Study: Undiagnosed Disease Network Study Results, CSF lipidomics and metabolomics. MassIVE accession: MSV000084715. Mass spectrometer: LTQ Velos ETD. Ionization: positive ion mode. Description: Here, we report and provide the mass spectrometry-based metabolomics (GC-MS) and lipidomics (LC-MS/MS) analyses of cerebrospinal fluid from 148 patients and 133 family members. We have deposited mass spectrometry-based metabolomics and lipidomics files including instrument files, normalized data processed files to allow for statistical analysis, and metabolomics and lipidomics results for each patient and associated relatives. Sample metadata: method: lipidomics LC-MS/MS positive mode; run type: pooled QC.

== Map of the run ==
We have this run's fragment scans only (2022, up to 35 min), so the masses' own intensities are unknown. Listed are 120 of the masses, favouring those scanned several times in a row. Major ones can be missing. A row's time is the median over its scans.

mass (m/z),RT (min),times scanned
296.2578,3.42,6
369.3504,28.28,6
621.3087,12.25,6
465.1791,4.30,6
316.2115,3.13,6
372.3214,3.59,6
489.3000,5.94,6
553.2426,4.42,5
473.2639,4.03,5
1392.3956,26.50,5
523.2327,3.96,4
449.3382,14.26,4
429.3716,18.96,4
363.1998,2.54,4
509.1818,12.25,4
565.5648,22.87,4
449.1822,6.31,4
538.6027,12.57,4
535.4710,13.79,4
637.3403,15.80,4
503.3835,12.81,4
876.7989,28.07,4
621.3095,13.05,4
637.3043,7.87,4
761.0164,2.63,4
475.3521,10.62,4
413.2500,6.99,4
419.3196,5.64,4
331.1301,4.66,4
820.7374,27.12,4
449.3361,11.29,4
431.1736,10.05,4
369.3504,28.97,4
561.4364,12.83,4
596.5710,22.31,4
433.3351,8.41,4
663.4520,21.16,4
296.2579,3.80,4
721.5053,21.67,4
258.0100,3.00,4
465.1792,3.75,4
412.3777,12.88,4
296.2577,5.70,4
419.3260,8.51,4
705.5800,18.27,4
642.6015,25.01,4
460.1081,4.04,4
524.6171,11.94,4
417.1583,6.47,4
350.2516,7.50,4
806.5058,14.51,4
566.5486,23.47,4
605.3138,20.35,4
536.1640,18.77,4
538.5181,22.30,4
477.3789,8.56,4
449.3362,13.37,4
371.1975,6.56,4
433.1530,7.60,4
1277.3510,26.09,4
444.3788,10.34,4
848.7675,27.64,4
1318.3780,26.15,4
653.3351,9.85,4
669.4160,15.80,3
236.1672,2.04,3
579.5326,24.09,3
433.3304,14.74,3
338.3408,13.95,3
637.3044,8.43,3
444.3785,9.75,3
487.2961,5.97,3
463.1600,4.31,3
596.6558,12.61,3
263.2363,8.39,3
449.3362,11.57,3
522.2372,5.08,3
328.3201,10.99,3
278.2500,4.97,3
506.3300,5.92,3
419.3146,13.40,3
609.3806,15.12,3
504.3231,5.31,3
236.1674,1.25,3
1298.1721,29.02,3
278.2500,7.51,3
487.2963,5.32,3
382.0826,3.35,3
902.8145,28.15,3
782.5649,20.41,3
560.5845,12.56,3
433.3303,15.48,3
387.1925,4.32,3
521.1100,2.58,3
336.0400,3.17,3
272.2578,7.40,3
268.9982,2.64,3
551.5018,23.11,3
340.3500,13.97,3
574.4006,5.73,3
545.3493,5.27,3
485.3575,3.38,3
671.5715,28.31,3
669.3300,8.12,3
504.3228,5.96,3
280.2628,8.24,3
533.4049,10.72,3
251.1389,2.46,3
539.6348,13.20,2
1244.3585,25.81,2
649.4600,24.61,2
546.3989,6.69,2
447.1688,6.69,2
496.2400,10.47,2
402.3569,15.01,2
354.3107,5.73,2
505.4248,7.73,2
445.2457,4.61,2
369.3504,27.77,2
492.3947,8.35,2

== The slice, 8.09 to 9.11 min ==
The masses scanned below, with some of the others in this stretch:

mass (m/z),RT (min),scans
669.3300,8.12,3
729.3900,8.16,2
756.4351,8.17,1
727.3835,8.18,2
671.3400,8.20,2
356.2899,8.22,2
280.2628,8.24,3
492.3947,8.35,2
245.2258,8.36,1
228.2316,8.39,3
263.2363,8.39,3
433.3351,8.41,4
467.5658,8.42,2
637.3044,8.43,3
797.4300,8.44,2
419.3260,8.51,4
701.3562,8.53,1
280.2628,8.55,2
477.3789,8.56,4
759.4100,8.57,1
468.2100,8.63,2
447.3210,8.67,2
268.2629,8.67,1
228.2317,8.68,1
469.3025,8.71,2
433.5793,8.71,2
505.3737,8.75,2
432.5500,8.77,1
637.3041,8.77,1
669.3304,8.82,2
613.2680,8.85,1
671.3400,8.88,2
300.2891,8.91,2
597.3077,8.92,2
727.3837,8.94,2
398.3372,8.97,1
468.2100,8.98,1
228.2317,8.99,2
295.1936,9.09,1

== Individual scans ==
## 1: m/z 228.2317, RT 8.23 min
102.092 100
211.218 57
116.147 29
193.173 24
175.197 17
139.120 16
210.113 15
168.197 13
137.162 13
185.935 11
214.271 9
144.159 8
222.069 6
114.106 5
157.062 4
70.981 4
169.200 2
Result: Best ion formula, uncertain: C14H30NO+. This scan alone may not settle the call.

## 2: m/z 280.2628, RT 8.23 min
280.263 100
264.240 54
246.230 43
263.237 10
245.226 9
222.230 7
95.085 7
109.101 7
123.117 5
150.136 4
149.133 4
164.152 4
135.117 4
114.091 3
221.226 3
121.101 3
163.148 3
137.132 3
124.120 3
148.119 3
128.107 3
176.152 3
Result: Best ion formula, uncertain: C18H34NO+.

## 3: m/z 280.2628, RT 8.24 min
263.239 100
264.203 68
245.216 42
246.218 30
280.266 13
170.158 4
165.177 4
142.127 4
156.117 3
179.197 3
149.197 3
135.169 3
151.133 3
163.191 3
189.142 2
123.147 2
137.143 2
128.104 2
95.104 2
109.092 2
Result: Composition C18H34NO+; not identified further. This scan alone may not settle the call.

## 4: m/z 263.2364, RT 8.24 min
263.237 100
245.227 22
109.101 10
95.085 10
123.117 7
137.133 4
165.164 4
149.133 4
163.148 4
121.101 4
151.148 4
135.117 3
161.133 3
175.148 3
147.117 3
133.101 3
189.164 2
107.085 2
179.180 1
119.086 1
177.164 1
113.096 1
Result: Composition C18H31O+; not identified further. Likely class: Fatty Acyls.
Peak formulas, by exact mass:
95.085 = C7H11+
107.085 = C8H11+
109.101 = C8H13+
113.096 = C7H13O+
119.086 = C9H11+
121.101 = C9H13+
123.117 = C9H15+
133.101 = C10H13+
135.117 = C10H15+
137.133 = C10H17+
147.117 = C11H15+
149.133 = C11H17+
151.148 = C11H19+
161.133 = C12H17+
163.148 = C12H19+
165.164 = C12H21+ loss of C6H10O
175.148 = C13H19+ loss of C5H12O
177.164 = C13H21+ loss of C5H10O
179.180 = C13H23+ loss of C5H8O
189.164 = C14H21+ loss of C4H10O
245.227 = C18H29+ loss of H2O
263.237 = C18H31O+ (precursor)

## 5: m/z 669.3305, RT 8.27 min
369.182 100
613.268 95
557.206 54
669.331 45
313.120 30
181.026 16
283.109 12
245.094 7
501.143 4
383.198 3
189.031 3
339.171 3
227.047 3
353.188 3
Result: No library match. Tentative formulas, best first: C34H55O9P2+ 0.08. Mass differences fit C4H8 to 613.268.

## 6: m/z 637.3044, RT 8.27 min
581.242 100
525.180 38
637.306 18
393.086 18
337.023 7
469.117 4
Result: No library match. Tentative formulas, best first: C28H46N4NaO11+ 0.13. Mass differences fit C4H8 to 581.242.

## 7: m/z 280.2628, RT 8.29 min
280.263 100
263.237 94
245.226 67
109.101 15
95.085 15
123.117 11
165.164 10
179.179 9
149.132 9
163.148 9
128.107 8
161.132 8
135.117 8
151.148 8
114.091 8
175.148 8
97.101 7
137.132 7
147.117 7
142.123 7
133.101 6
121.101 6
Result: Composition C18H34NO+; not identified further. Likely class: Fatty Acyls.
Peak formulas, by exact mass:
95.085 = C7H11+
97.101 = C7H13+
109.101 = C8H13+
114.091 = C6H12NO+
121.101 = C9H13+
123.117 = C9H15+
128.107 = C7H14NO+
133.101 = C10H13+
135.117 = C10H15+
137.132 = C10H17+
142.123 = C8H16NO+
147.117 = C11H15+
149.132 = C11H17+
151.148 = C11H19+
163.148 = C12H19+
165.164 = C12H21+
179.179 = C13H23+
245.226 = C18H29+ loss of H2O + NH3
263.237 = C18H31O+ loss of NH3
280.263 = C18H34NO+ (precursor)

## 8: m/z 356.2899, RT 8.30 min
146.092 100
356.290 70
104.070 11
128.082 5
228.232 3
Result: C19H38N3O3+; most likely C19H37N3O3 as [M+H]+. No structure assigned.
Peak formulas, by exact mass:
104.070 = C4H10NO2+
128.082 = C5H10N3O+
146.092 = C5H12N3O2+
356.290 = C19H38N3O3+ (precursor)
Ranked candidates for C19H37N3O3 [M+H]+:
0.15 CCCCCCCCCCCCCC(=O)NC(=N)N(C)CC(=O)OC (in silico)
0.85 other

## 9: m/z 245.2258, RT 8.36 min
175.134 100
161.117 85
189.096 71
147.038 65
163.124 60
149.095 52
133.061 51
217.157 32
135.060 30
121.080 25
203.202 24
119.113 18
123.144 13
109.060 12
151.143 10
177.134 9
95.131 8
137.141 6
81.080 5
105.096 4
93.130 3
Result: Composition C18H29+; not identified further. This ion alone may not settle the call. Some main peaks are unassigned, so the spectrum may be mixed.

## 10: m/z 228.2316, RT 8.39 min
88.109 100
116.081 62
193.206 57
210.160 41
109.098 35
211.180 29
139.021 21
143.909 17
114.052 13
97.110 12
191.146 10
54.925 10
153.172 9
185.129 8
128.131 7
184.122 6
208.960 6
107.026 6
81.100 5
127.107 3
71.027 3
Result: Best ion formula, uncertain: C14H30NO+. This scan alone may not settle the call.

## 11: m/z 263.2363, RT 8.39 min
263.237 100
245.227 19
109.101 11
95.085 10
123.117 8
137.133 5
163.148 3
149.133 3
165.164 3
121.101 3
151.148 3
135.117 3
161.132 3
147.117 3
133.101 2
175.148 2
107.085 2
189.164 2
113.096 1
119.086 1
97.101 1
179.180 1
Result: Composition C18H31O+; not identified further. Likely class: Fatty Acyls.
Peak formulas, by exact mass:
95.085 = C7H11+
97.101 = C7H13+
107.085 = C8H11+
109.101 = C8H13+
113.096 = C7H13O+
119.086 = C9H11+
121.101 = C9H13+
123.117 = C9H15+
133.101 = C10H13+
135.117 = C10H15+
137.133 = C10H17+
147.117 = C11H15+
149.133 = C11H17+
151.148 = C11H19+
161.132 = C12H17+
163.148 = C12H19+
165.164 = C12H21+ loss of C6H10O
175.148 = C13H19+ loss of C5H12O
179.180 = C13H23+ loss of C5H8O
189.164 = C14H21+ loss of C4H10O
245.227 = C18H29+ loss of H2O
263.237 = C18H31O+ (precursor)

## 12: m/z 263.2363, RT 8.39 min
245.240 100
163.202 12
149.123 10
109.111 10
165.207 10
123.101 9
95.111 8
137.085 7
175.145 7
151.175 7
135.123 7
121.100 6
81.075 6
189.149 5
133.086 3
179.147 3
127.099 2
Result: Composition C18H31O+; not identified further. This scan alone may not settle the call. Some main peaks are unassigned, so the spectrum may be mixed.

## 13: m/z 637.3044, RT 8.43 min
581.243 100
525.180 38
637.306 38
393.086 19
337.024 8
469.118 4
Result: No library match. Tentative formulas, best first: C29H49O15+ 0.89. Top candidate: [M+H]+ of C29H48O15. If C29H49O15+: assigned product ions: 581.243 C25H41O15+, 525.180 C21H33O15+, 469.118 C17H25O15+, 393.086 C11H21O15+. Mass differences fit C4H8 to 581.243.

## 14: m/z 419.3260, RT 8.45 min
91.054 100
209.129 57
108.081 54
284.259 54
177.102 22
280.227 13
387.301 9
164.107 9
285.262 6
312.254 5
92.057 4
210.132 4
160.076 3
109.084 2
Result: C25H43N2O3+; most likely C25H42N2O3 as [M+H]+. No structure assigned.
Peak formulas, by exact mass:
91.054 = C7H7+
108.081 = C7H10N+
164.107 = C10H14NO+
177.102 = C10H13N2O+
209.129 = C11H17N2O2+
280.227 = C17H30NO2+
284.259 = C17H34NO2+
312.254 = C18H34NO3+
387.301 = C24H39N2O2+ loss of CH4O

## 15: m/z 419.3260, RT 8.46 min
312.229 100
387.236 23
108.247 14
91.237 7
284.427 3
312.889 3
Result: Composition C25H43N2O3+; not identified further. This scan alone may not settle the call. Some main peaks are unassigned, so the spectrum may be mixed.

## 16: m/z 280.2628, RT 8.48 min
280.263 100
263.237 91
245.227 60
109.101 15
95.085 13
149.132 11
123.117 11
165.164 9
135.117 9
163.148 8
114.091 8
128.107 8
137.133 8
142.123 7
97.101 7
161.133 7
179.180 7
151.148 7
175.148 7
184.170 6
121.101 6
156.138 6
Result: Composition C18H34NO+; not identified further.
Peak formulas, by exact mass:
95.085 = C7H11+
97.101 = C7H13+
109.101 = C8H13+
114.091 = C6H12NO+
121.101 = C9H13+
123.117 = C9H15+
128.107 = C7H14NO+
135.117 = C10H15+
137.133 = C10H17+
142.123 = C8H16NO+
149.132 = C11H17+
151.148 = C11H19+
156.138 = C9H18NO+
163.148 = C12H19+
165.164 = C12H21+
179.180 = C13H23+
184.170 = C11H22NO+ loss of C7H12
245.227 = C18H29+ loss of H2O + NH3
263.237 = C18H31O+ loss of NH3
280.263 = C18H34NO+ (precursor)

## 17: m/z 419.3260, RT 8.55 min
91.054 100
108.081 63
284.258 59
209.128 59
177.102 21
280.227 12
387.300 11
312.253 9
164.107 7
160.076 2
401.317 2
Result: C25H43N2O3+; most likely C25H42N2O3 as [M+H]+. No structure assigned.
Peak formulas, by exact mass:
91.054 = C7H7+
108.081 = C7H10N+
164.107 = C10H14NO+
177.102 = C10H13N2O+
209.128 = C11H17N2O2+
280.227 = C17H30NO2+
284.258 = C17H34NO2+
312.253 = C18H34NO3+
387.300 = C24H39N2O2+ loss of CH4O

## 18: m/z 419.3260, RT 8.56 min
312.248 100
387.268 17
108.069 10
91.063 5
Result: Composition C25H43N2O3+; not identified further. This scan alone may not settle the call. Some main peaks are unassigned, so the spectrum may be mixed.

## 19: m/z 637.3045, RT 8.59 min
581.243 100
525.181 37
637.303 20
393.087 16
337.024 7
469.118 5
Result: Best formula C29H48O15 as [M+H]+; not identified further.
Peak formulas, by exact mass:
393.087 = C11H21O15+
469.118 = C17H25O15+
525.181 = C21H33O15+
581.243 = C25H41O15+ loss of C4H8
637.303 = C29H49O15+ (precursor)

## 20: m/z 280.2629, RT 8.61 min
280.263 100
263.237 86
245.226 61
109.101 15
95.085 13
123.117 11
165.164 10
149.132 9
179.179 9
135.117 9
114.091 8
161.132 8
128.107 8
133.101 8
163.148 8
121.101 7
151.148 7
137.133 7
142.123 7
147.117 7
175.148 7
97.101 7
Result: Composition C18H34NO+; not identified further.
Peak formulas, by exact mass:
95.085 = C7H11+
97.101 = C7H13+
109.101 = C8H13+
114.091 = C6H12NO+
121.101 = C9H13+
123.117 = C9H15+
128.107 = C7H14NO+
133.101 = C10H13+
135.117 = C10H15+
137.133 = C10H17+
142.123 = C8H16NO+
147.117 = C11H15+
149.132 = C11H17+
151.148 = C11H19+
163.148 = C12H19+
165.164 = C12H21+
179.179 = C13H23+
245.226 = C18H29+ loss of H2O + NH3
263.237 = C18H31O+ loss of NH3
280.263 = C18H34NO+ (precursor)

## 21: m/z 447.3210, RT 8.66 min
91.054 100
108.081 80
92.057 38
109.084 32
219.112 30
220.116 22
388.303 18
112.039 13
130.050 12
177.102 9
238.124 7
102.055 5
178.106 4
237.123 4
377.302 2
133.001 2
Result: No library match. No formula scored well. Fragments with one fitting formula: 130.050 C5H8NO3+, 112.039 C5H6NO2+, 108.081 C7H10N+, 91.054 C7H7+. Possible markers: 91.054 (benzyl or tropylium).

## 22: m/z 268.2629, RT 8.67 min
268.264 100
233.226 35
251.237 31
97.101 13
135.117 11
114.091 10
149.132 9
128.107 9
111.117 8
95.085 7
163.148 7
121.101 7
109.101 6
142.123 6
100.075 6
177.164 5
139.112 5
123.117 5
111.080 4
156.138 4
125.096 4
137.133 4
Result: Likely the lipid FA 17:1 amide (C17H33NO, [M+H]+).
Peak formulas, by exact mass:
95.085 = C7H11+
97.101 = C7H13+
100.075 = C5H10NO+
109.101 = C8H13+
111.080 = C7H11O+
111.117 = C8H15+
114.091 = C6H12NO+
121.101 = C9H13+
123.117 = C9H15+
125.096 = C8H13O+
128.107 = C7H14NO+
135.117 = C10H15+
137.133 = C10H17+
139.112 = C9H15O+
142.123 = C8H16NO+
156.138 = C9H18NO+
233.226 = C17H29+ loss of H2O + NH3
251.237 = C17H31O+ loss of NH3
268.264 = C17H34NO+ (precursor)

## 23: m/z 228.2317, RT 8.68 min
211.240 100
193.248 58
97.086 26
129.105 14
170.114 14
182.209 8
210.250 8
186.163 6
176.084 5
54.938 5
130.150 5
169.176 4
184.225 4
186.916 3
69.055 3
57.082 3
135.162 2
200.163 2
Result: Best ion formula, uncertain: C14H30NO+. This scan alone may not settle the call. Some main peaks are unassigned, so the spectrum may be mixed.

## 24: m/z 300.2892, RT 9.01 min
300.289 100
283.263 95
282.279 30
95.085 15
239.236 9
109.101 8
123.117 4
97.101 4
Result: Likely Palmitoylethanolamide, CCCCCCCCCCCCCCCC(=O)NCCO or a close isomer (C18H37NO2, [M+H]+). Likely class: Organonitrogen compounds.
Peak formulas, by exact mass:
95.085 = C7H11+
97.101 = C7H13+
109.101 = C8H13+
123.117 = C9H15+
239.236 = C16H31O+ loss of C2H7NO
282.279 = C18H36NO+ loss of H2O
283.263 = C18H35O2+ loss of NH3
300.289 = C18H38NO2+ (precursor)

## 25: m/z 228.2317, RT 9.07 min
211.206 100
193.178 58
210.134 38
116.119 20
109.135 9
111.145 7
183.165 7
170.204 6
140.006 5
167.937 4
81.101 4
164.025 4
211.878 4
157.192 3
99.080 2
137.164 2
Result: Best ion formula, uncertain: C14H30NO+.
Peak formulas, by exact mass:
211.206 = C14H27O+ loss of NH3

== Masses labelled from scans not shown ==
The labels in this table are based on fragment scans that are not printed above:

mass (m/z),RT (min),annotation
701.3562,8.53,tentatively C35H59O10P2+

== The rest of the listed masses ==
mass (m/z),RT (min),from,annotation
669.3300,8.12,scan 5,unknown
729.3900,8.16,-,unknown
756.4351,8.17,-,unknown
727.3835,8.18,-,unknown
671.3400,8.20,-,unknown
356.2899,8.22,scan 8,probably C19H37N3O3 [M+H]+
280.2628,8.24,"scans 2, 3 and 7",tentatively C18H34NO+
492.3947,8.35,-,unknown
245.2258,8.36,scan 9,probably C18H29+ (the spectrum may be mixed)
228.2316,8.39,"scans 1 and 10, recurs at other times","tentatively C14H30NO+ (perhaps background, or a peak's tail)"
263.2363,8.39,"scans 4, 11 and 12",C18H31O+
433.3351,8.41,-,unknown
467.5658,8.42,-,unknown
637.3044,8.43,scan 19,probably C29H48O15 [M+H]+
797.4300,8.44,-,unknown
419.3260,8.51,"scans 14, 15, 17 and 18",probably C25H42N2O3 [M+H]+
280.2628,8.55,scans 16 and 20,C18H34NO+
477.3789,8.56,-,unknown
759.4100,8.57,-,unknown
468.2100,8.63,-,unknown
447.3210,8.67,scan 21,unknown
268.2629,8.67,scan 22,"likely FA 17:1 amide, C17H33NO [M+H]+, usually a lab contaminant"
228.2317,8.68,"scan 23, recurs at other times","tentatively C14H30NO+ (the spectrum may be mixed) (perhaps background, or a peak's tail)"
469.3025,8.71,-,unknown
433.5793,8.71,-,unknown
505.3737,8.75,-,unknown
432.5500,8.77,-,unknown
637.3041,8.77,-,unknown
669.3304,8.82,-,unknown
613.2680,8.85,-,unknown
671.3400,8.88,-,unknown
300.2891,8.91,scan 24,"likely Palmitoylethanolamide or an isomer, C18H37NO2 [M+H]+"
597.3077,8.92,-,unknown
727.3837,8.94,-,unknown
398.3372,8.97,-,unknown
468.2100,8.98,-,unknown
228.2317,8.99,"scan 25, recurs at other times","tentatively C14H30NO+ (perhaps background, or a peak's tail)"
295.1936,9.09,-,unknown